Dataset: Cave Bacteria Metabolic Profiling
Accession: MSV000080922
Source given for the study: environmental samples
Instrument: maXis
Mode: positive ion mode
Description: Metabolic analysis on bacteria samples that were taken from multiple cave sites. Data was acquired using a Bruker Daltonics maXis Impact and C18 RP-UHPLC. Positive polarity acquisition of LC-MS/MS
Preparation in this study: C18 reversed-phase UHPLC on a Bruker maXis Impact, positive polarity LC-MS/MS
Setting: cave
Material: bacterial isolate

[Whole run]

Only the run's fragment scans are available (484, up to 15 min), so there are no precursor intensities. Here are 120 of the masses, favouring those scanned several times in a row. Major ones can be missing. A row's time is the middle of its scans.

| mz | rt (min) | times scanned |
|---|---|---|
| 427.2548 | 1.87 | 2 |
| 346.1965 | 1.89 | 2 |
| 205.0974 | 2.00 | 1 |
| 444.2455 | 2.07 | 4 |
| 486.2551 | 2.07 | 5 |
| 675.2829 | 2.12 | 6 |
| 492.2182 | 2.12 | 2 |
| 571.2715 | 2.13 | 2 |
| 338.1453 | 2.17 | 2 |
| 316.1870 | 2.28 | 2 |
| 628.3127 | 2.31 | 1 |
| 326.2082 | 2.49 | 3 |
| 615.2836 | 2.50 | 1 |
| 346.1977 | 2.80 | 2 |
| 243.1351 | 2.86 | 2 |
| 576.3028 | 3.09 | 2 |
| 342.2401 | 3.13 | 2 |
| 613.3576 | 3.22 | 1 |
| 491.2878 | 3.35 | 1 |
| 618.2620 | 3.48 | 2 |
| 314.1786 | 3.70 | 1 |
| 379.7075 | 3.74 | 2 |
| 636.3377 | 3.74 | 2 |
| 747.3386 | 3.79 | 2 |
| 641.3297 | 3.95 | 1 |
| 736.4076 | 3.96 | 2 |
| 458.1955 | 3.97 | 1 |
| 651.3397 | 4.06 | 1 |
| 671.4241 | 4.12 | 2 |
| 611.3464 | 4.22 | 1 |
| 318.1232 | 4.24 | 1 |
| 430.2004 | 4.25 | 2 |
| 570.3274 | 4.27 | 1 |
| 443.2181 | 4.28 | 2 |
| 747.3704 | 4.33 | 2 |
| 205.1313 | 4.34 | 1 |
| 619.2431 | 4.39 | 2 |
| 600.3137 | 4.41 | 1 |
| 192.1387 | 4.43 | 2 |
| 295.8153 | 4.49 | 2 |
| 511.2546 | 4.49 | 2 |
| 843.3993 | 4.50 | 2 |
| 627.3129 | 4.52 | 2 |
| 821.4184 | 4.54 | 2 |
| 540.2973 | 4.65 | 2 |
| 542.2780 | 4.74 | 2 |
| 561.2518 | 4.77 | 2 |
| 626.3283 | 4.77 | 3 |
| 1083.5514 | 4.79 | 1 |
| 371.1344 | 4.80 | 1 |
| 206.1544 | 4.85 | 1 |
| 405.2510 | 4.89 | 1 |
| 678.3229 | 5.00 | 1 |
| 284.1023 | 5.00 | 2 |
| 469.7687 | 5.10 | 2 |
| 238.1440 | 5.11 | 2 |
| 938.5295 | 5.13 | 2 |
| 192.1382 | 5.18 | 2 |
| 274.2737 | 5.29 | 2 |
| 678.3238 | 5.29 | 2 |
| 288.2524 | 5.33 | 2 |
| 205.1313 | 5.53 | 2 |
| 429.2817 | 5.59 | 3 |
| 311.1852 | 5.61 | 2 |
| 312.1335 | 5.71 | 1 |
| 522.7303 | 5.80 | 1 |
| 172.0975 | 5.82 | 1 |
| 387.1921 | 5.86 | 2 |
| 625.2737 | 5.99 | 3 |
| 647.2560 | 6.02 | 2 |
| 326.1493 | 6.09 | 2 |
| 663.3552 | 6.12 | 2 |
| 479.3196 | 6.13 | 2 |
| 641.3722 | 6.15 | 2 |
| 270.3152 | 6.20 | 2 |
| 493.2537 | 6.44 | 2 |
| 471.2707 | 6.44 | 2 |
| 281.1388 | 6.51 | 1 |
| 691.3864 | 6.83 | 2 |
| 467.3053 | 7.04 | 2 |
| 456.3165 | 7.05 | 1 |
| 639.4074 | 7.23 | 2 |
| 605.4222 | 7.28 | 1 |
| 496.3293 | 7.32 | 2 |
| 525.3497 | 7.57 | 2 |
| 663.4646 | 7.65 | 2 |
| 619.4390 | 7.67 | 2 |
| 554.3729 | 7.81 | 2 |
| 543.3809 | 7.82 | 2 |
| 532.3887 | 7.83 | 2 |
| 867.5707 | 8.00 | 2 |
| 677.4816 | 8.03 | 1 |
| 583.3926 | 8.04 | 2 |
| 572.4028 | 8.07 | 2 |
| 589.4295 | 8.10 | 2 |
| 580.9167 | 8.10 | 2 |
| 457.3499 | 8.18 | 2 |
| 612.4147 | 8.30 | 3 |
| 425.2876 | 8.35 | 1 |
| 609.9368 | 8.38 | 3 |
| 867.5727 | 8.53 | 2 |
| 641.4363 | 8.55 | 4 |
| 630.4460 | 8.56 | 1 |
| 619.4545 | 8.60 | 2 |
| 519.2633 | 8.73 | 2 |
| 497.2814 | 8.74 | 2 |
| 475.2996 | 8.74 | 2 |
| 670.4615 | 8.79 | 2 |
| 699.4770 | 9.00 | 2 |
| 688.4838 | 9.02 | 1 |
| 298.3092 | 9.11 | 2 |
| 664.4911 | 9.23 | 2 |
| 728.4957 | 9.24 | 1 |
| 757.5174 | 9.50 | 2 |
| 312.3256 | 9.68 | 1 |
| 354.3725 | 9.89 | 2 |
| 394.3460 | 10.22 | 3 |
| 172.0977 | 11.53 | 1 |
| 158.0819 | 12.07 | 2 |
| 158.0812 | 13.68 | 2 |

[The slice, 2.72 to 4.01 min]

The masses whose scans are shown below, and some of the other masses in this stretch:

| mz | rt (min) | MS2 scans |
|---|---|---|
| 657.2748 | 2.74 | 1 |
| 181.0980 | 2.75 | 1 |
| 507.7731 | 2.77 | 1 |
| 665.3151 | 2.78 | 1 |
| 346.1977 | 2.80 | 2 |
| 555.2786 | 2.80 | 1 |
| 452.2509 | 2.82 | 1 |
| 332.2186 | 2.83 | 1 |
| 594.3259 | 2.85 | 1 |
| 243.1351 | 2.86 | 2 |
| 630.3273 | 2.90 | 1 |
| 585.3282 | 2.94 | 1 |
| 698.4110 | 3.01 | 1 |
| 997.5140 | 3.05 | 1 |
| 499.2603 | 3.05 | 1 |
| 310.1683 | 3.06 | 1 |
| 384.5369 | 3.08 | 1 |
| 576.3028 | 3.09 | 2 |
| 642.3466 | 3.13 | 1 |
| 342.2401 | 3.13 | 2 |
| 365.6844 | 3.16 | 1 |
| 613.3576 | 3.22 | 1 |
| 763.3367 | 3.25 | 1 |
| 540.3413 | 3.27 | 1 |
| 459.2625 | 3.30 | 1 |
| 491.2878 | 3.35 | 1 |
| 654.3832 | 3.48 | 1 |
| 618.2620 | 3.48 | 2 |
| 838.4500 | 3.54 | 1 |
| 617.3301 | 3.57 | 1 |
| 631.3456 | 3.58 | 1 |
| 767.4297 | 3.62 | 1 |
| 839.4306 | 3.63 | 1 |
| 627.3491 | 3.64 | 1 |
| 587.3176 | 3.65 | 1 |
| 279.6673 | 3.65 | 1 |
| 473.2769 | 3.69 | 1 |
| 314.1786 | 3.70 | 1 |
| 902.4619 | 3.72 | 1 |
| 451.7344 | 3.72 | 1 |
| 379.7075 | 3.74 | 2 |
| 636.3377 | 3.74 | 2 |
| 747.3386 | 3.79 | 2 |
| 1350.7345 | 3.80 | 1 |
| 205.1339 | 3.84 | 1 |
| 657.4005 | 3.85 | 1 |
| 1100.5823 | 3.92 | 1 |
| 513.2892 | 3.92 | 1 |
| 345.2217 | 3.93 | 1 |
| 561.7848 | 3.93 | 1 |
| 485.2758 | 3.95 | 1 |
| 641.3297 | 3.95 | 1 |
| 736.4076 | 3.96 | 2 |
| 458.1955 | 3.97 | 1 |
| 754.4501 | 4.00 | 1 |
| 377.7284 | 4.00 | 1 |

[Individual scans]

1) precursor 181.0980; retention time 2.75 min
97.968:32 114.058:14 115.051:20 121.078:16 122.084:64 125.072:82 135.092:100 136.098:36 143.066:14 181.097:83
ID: Best ion formula, uncertain: C9H13N2O2+. Confidence 0.81.
Peaks: 115.051 C4H7N2O2+ loss of C5H6 | 125.072 C6H9N2O+ loss of C3H4O | 135.092 C8H11N2+ loss of CH2O2 | 181.097 C9H13N2O2+ precursor

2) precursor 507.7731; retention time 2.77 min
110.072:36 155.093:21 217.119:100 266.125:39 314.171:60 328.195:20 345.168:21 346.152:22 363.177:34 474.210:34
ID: No confident formula. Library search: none.

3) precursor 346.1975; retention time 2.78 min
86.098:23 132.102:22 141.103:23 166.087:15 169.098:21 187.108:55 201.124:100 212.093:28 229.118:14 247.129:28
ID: Likely formula C15H27N3O6 ([M+H]+, ion C15H28N3O6+). Confidence 0.98.
Chance of each structure for C15H27N3O6 [M+H]+: Val-Asp-Leu, CC(C)CC(NC(=O)C(CC(=O)O)NC(=O)C(N)C(C)C)C(=O)O, p=0.11 | something else, p=0.89
Peaks: 86.098 C5H12N+ | 132.102 C6H14NO2+ | 141.103 C7H13N2O+ | 166.087 C9H12NO2+ loss of C6H16N2O4 | 169.098 C8H13N2O2+ loss of C7H15NO4 | 187.108 C8H15N2O3+ loss of C7H13NO3 | 201.124 C9H17N2O3+ loss of C6H11NO3 | 212.093 C10H14NO4+ loss of C5H14N2O2 | 229.118 C10H17N2O4+ loss of C5H11NO2 | 247.129 C10H19N2O5+ loss of C5H9NO

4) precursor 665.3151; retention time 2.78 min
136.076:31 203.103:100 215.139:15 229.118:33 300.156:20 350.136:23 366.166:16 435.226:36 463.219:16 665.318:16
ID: Likely formula C30H44N6O11 ([M+H]+, ion C30H45N6O11+). Confidence 0.77.
Peaks: 136.076 C8H10NO+ | 215.139 C10H19N2O3+ | 300.156 C13H22N3O5+ | 665.318 C30H45N6O11+ precursor

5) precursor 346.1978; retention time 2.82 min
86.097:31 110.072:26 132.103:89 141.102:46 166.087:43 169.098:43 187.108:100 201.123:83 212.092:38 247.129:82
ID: Likely formula C15H27N3O6 ([M+H]+, ion C15H28N3O6+). Confidence 0.98.
Chance of each structure for C15H27N3O6 [M+H]+: Val-Asp-Leu, CC(C)CC(NC(=O)C(CC(=O)O)NC(=O)C(N)C(C)C)C(=O)O, p=0.11 | something else, p=0.89
Peaks: 86.097 C5H12N+ | 110.072 C5H8N3+ | 132.103 C6H14NO2+ | 141.102 C7H13N2O+ | 166.087 C9H12NO2+ loss of C6H16N2O4 | 169.098 C8H13N2O2+ loss of C7H15NO4 | 187.108 C8H15N2O3+ loss of C7H13NO3 | 201.123 C9H17N2O3+ loss of C6H11NO3 | 212.092 C10H14NO4+ loss of C5H14N2O2 | 247.129 C10H19N2O5+ loss of C5H9NO

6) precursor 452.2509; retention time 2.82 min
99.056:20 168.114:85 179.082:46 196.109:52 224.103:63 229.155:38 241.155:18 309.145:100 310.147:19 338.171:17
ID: Likely formula C21H33N5O6 ([M+H]+, ion C21H34N5O6+). Confidence 0.84.
Peaks: 99.056 C4H7N2O+ | 168.114 C8H14N3O+ | 179.082 C9H11N2O2+ | 196.109 C9H14N3O2+ | 224.103 C10H14N3O3+ | 229.155 C11H21N2O3+ | 241.155 C12H21N2O3+ | 338.171 C16H24N3O5+ loss of C5H10N2O

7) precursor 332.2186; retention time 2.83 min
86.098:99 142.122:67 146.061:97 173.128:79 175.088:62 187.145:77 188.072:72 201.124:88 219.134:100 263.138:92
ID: Likely formula C15H29N3O5 ([M+H]+, ion C15H30N3O5+). Confidence 0.91. Likely class: Polypeptides. This scan alone may not settle the call.
Chance of each structure for C15H29N3O5 [M+H]+: Ile-Thr-Val, CCC(C)C(N)C(=O)NC(C(=O)NC(C(=O)O)C(C)C)C(C)O, p=0.25 | Leu-Thr-Val, CC(C)CC(N)C(=O)NC(C(=O)NC(C(=O)O)C(C)C)C(C)O, p=0.16 | something else, p=0.59
Peaks: 86.098 C5H12N+ | 142.122 C8H16NO+ loss of C7H14N2O4 | 146.061 C9H8NO+ | 173.128 C8H17N2O2+ loss of C7H13NO3 | 175.088 C10H11N2O+ | 187.145 C9H19N2O2+ loss of C6H11NO3 | 201.124 C9H17N2O3+ loss of C6H13NO2 | 219.134 C9H19N2O4+ loss of C6H11NO

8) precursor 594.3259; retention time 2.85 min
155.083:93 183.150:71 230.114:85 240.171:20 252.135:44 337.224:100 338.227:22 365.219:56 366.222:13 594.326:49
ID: [M+H]+ of C27H43N7O8; a weak lead is CCC(C)C(NC(=O)C1CCCN1C(=O)CNC(=O)C1CCCN1)C(=O)N1CCCC1C(=O)NC(CC(N)=O)C(=O)O or something close to it. Confidence 0.69.
Peaks: 155.083 C7H11N2O2+ | 183.150 C10H19N2O+ | 240.171 C12H22N3O2+ | 252.135 C12H18N3O3+ | 594.326 C27H44N7O8+ precursor

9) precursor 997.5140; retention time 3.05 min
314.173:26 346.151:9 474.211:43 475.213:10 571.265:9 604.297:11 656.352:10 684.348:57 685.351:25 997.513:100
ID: Likely formula C46H68N12O13 ([M+H]+, ion C46H69N12O13+). Confidence 0.72.
Chance of each structure for C46H68N12O13 [M+H]+: CC(C)CC(NC(=O)C1CCCN1C(=O)C(CCC(N)=O)NC(=O)C(Cc1cnc[nH]1)NC(=O)C1CCCN1C(=O)C1CCC(=O)N1)C(=O)N1CCCC1C(=O)N1CCCC1C(=O)NC(C(=O)O)C(C)O (in silico), p=0.08 | CCC(C)C(NC(=O)C1CCCN1C(=O)C(CCC(N)=O)NC(=O)C(Cc1cnc[nH]1)NC(=O)C1CCCN1C(=O)C1CCC(=O)N1)C(=O)N1CCCC1C(=O)N1CCCC1C(=O)NC(C(=O)O)C(C)O (in silico), p=0.03 | something else, p=0.89

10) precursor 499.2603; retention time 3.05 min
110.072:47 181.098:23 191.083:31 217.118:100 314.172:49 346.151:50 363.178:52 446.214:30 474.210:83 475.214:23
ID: No confident formula. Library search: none.

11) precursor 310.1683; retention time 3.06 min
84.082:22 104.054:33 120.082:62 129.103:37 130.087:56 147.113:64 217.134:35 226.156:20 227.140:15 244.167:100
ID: Fragments with one fitting formula: 84.082 C5H10N+. Possible markers: 84.082 (lysine or pipecolate immonium). No confident formula. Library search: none.

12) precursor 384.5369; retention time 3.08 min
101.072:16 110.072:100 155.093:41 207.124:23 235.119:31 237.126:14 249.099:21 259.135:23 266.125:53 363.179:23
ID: Fragments with one fitting formula: 101.072 C4H9N2O+. No confident formula. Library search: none.

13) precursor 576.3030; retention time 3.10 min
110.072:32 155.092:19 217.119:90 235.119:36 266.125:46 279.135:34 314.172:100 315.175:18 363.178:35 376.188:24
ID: Best ion formula, uncertain: C26H43N5NaO8+. This ion alone may not settle the call. Confidence 0.54.
Peaks: 110.072 C5H8N3+

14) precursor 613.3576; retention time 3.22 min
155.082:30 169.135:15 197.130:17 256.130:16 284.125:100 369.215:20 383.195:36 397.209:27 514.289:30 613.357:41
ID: Likely formula C28H48N6O9 ([M+H]+, ion C28H49N6O9+). This scan alone may not settle the call. Confidence 0.87.
Peaks: 155.082 C7H11N2O2+ | 169.135 C9H17N2O+ | 197.130 C10H17N2O2+ | 383.195 C17H27N4O6+ | 397.209 C18H29N4O6+ | 514.289 C23H40N5O8+ loss of C5H9NO | 613.357 C28H49N6O9+ precursor

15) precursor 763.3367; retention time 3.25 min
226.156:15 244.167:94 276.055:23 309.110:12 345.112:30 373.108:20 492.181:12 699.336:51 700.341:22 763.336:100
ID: Best ion formula, uncertain: C35H51N6O11S+. Confidence 0.59.
Peaks: 226.156 C11H20N3O2+ | 763.336 C35H51N6O11S+ precursor

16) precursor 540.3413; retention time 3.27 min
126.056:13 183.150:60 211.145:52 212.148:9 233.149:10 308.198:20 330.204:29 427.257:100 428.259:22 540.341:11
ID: Likely formula C26H45N5O7 ([M+H]+, ion C26H46N5O7+). Confidence 0.97. Likely class: Polypeptides.
Chance of each structure for C26H45N5O7 [M+H]+: CCC(C)C(N)C(=O)N1CCCC1C(=O)N1CCCC1C(=O)NC(CC(C)C)C(=O)NC(C(=O)O)C(C)O, p=0.46 | CCC(C)C(N)C(=O)N1CCCC1C(=O)N1CCCC1C(=O)NC(C(=O)NC(C(=O)O)C(C)O)C(C)CC (in silico), p=0.04 | CC(C)CC(N)C(=O)N1CCCC1C(=O)N1CCCC1C(=O)NC(CC(C)C)C(=O)NC(C(=O)O)C(C)O (in silico), p=0.03 | something else, p=0.47
Peaks: 126.056 C6H8NO2+ | 183.150 C10H19N2O+ | 211.145 C11H19N2O2+ | 233.149 C10H21N2O4+ | 308.198 C16H26N3O3+ | 540.341 C26H46N5O7+ precursor

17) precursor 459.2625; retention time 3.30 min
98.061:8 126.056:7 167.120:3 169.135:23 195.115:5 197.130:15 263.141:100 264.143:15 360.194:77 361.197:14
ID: Likely formula C24H34N4O5 ([M+H]+, ion C24H35N4O5+). Confidence 0.82. Likely class: Polypeptides. This scan alone may not settle the call.
Chance of each structure for C24H34N4O5 [M+H]+: CC(C)C(N)C(=O)N1CCCC1C(=O)N1CCCC1C(=O)NC(Cc1ccccc1)C(=O)O (in silico), p=0.19 | something else, p=0.81
Peaks: 98.061 C5H8NO+ | 126.056 C6H8NO2+ | 169.135 C9H17N2O+ | 197.130 C10H17N2O2+ | 360.194 C19H26N3O4+ loss of C5H9NO

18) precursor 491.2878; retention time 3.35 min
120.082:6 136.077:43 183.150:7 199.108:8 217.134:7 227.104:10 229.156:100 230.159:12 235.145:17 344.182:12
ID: Likely formula C25H38N4O6 ([M+H]+, ion C25H39N4O6+). This scan alone may not settle the call. Confidence 0.74.
Peaks: 120.082 C8H10N+ | 136.077 C8H10NO+ | 183.150 C10H19N2O+ | 199.108 C9H15N2O3+ | 217.134 C13H17N2O+ | 229.156 C11H21N2O3+ | 235.145 C13H19N2O2+

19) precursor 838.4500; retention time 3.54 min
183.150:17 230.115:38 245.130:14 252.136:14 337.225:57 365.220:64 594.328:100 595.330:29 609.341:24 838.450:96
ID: [M+H]+ of C41H59N9O10; a weak lead is CCC(C)C(NC(=O)C1CCCN1C(=O)CNC(=O)C1CCCN1C(=O)C(Cc1ccccc1)NC(=O)C1CCCN1)C(=O)N1CCCC1C(=O)NC(CC(N)=O)C(=O)O or something close to it. Confidence 0.52. Likely class: Peptidomimetics.
Peaks: 183.150 C10H19N2O+ | 838.450 C41H60N9O10+ precursor

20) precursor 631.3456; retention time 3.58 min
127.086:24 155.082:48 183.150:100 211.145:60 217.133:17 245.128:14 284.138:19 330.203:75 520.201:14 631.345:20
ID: Likely formula C31H46N6O8 ([M+H]+, ion C31H47N6O8+). Confidence 0.95. Likely class: Polypeptides.
Peaks: 127.086 C6H11N2O+ | 155.082 C7H11N2O2+ | 183.150 C10H19N2O+ | 211.145 C11H19N2O2+ | 217.133 C13H17N2O+ | 245.128 C14H17N2O2+ | 631.345 C31H47N6O8+ precursor

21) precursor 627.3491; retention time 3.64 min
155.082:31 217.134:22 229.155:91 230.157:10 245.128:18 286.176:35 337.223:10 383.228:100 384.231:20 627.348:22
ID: Likely Isoleucine, L-prolyl-phenylalanyl-prolylglycyl-prolyl-, CCC(C)C(NC(=O)C1CCCN1C(=O)CNC(=O)C1CCCN1C(=O)C(Cc1ccccc1)NC(=O)C1CCCN1)C(=O)O or a close isomer (C32H46N6O7, [M+H]+). Confidence 0.71. Likely class: Polypeptides.
Peaks: 155.082 C7H11N2O2+ | 217.134 C13H17N2O+ | 229.155 C11H21N2O3+ | 245.128 C14H17N2O2+ | 286.176 C13H24N3O4+ | 627.348 C32H47N6O7+ precursor

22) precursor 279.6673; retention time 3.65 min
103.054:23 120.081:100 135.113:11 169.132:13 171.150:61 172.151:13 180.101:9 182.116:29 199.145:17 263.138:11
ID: No confident formula. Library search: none.

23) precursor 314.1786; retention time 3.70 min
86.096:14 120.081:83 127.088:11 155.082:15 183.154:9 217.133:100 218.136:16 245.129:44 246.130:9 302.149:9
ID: Fragments with one fitting formula: 127.088 C6H11N2O+, 86.096 C5H12N+. No confident formula. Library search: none.

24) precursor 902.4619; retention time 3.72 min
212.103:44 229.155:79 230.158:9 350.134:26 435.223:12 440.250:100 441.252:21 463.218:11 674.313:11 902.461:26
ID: [M+H]+ of C42H63N9O13; a weak lead is CCC(C)C(NC(=O)C1CCCN1C(=O)C(CC(N)=O)NC(=O)C1CCCN1C(=O)C(NC(=O)C(CC(=O)O)NC(=O)C(CO)NC(=O)C(N)Cc1ccccc1)C(C)CC)C(=O)O or something close to it. Confidence 0.51. Likely class: Peptidomimetics.
Chance of each structure for C42H63N9O13 [M+H]+: CCC(C)C(NC(=O)C1CCCN1C(=O)C(CC(N)=O)NC(=O)C1CCCN1C(=O)C(NC(=O)C(CC(=O)O)NC(=O)C(CO)NC(=O)C(N)Cc1ccccc1)C(C)CC)C(=O)O, p=0.28 | something else, p=0.72
Peaks: 212.103 C9H14N3O3+ | 229.155 C11H21N2O3+ | 902.461 C42H64N9O13+ precursor

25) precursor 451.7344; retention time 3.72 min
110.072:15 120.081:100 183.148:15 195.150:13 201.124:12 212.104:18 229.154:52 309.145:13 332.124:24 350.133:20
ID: No confident formula. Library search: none.

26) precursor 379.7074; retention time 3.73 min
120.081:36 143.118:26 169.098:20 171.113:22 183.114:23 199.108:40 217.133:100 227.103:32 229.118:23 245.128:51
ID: No confident formula. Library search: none.

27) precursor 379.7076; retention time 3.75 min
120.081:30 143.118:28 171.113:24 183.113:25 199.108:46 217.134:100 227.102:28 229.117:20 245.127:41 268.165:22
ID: No confident formula. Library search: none.

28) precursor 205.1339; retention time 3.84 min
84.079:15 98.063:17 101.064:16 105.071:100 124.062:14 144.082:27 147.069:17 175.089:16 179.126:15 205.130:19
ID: Best ion formula, uncertain: C12H17N2O+. This scan alone may not settle the call. Some main peaks are unassigned, so the spectrum may be mixed.

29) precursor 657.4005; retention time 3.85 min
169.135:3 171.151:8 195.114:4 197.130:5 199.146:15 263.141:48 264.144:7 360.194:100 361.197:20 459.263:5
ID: Likely CC(C)C(N)C(=O)NC(C(=O)NC(C(=O)N1CCCC1C(=O)N1CCCC1C(=O)NC(Cc1ccccc1)C(=O)O)C(C)C)C(C)C or a close isomer (C34H52N6O7, [M+H]+). Confidence 0.72. Likely class: Polypeptides.
Peaks: 171.151 C9H19N2O+ | 197.130 C10H17N2O2+ | 199.146 C10H19N2O2+ | 459.263 C24H35N4O5+ loss of C10H18N2O2

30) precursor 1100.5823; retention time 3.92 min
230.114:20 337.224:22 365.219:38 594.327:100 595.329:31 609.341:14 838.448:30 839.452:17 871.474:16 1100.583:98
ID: Composition C55H78N11O13+; not identified further. Confidence 0.98. Likely class: Carboxylic acids and derivatives.

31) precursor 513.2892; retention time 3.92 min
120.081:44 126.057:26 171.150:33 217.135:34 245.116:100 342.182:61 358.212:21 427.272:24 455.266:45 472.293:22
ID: Fragments with one fitting formula: 126.057 C6H8NO2+. No confident formula. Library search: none.

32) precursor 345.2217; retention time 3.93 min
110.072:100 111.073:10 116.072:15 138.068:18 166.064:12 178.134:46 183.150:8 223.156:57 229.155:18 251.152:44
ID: Probably not a sample metabolite as such: magnesium adduct ion, MgC13H34N2O5Na+. Confidence 0.51.

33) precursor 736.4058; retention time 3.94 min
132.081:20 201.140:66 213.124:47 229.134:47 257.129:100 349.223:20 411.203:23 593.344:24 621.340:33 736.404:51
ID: Likely formula C38H53N7O8 ([M+H]+, ion C38H54N7O8+). Confidence 0.94.
Peaks: 132.081 C9H10N+ | 201.140 C13H17N2+ | 213.124 C10H17N2O3+ | 229.134 C14H17N2O+ | 257.129 C15H17N2O2+ | 736.404 C38H54N7O8+ precursor

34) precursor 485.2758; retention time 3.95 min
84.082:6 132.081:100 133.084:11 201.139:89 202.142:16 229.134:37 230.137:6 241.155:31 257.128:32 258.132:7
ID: Likely formula C26H36N4O5 ([M+H]+, ion C26H37N4O5+). Confidence 0.83. Likely class: Carboxylic acids and derivatives.
Peaks: 84.082 C5H10N+ | 132.081 C9H10N+ | 201.139 C13H17N2+ | 229.134 C14H17N2O+ | 241.155 C12H21N2O3+ | 257.128 C15H17N2O2+

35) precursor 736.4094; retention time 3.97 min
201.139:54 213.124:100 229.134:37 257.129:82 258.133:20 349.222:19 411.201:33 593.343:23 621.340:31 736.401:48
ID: Likely formula C38H53N7O8 ([M+H]+, ion C38H54N7O8+). This scan alone may not settle the call. Confidence 0.86.
Peaks: 201.139 C13H17N2+ | 213.124 C10H17N2O3+ | 229.134 C14H17N2O+ | 257.129 C15H17N2O2+ | 736.401 C38H54N7O8+ precursor

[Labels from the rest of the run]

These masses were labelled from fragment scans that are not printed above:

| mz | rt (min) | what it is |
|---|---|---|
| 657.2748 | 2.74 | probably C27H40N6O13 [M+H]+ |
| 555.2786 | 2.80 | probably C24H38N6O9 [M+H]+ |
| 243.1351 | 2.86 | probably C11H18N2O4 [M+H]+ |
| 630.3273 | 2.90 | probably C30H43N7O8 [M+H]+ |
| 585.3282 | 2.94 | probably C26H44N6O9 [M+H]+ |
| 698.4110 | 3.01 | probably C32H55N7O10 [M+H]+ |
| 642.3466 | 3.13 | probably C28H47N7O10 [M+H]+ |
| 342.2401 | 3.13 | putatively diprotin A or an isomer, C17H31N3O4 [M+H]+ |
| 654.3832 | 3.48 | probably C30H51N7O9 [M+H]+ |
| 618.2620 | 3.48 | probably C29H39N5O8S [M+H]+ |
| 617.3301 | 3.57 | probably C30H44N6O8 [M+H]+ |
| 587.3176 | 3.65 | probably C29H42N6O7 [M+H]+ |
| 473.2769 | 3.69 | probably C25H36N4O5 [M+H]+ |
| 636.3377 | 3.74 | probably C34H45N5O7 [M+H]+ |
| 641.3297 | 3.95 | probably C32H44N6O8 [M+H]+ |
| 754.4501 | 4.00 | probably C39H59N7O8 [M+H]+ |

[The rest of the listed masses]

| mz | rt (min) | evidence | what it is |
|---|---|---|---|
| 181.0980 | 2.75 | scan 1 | tentatively C9H13N2O2+ |
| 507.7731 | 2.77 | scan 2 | unassigned |
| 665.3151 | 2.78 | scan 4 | probably C30H44N6O11 [M+H]+ |
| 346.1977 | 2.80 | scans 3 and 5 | probably C15H27N3O6 [M+H]+ |
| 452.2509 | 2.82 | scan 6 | probably C21H33N5O6 [M+H]+ |
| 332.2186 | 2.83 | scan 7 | probably C15H29N3O5 [M+H]+ |
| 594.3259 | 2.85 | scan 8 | tentatively CCC(C)C(NC(=O)C1CCCN1C(=O)CNC(=O)C1CCCN1)C(=O)N1CCCC1C(=O)NC(CC(N)=O)C(=O)O or an isomer, C27H43N7O8 [M+H]+ |
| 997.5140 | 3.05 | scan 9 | probably C46H68N12O13 [M+H]+ |
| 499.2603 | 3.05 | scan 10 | unassigned |
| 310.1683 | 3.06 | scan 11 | unassigned |
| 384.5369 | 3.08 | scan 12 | unassigned |
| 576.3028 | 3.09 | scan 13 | tentatively C26H43N5NaO8+ |
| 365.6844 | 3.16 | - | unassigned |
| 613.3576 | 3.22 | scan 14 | probably C28H48N6O9 [M+H]+ |
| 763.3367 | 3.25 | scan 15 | tentatively C35H51N6O11S+ |
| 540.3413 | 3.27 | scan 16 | probably C26H45N5O7 [M+H]+ |
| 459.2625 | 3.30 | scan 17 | probably C24H34N4O5 [M+H]+ |
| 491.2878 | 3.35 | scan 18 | probably C25H38N4O6 [M+H]+ |
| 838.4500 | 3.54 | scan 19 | tentatively CCC(C)C(NC(=O)C1CCCN1C(=O)CNC(=O)C1CCCN1C(=O)C(Cc1ccccc1)NC(=O)C1CCCN1)C(=O)N1CCCC1C(=O)NC(CC(N)=O)C(=O)O or an isomer, C41H59N9O10 [M+H]+ |
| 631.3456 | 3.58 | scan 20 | probably C31H46N6O8 [M+H]+ |
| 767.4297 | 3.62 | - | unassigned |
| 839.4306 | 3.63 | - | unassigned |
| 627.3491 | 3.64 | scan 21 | likely Isoleucine, L-prolyl-phenylalanyl-prolylglycyl-prolyl- or an isomer, C32H46N6O7 [M+H]+ |
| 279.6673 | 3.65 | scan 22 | unassigned |
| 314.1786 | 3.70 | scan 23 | unassigned |
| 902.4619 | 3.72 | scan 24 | tentatively CCC(C)C(NC(=O)C1CCCN1C(=O)C(CC(N)=O)NC(=O)C1CCCN1C(=O)C(NC(=O)C(CC(=O)O)NC(=O)C(CO)NC(=O)C(N)Cc1ccccc1)C(C)CC)C(=O)O or an isomer, C42H63N9O13 [M+H]+ |
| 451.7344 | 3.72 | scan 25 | unassigned |
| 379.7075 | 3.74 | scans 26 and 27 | unassigned |
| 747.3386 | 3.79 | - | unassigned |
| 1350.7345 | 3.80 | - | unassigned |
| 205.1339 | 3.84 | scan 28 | tentatively C12H17N2O+ (the spectrum may be mixed) |
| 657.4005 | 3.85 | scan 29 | likely CC(C)C(N)C(=O)NC(C(=O)NC(C(=O)N1CCCC1C(=O)N1CCCC1C(=O)NC(Cc1ccccc1)C(=O)O)C(C)C)C(C)C or an isomer, C34H52N6O7 [M+H]+ |
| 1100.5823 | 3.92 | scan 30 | C55H78N11O13+ |
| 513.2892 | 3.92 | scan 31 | unassigned |
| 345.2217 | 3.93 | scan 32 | probably a magnesium adduct ion |
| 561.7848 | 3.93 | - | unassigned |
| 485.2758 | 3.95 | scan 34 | probably C26H36N4O5 [M+H]+ |
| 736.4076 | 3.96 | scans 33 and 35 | probably C38H53N7O8 [M+H]+ |
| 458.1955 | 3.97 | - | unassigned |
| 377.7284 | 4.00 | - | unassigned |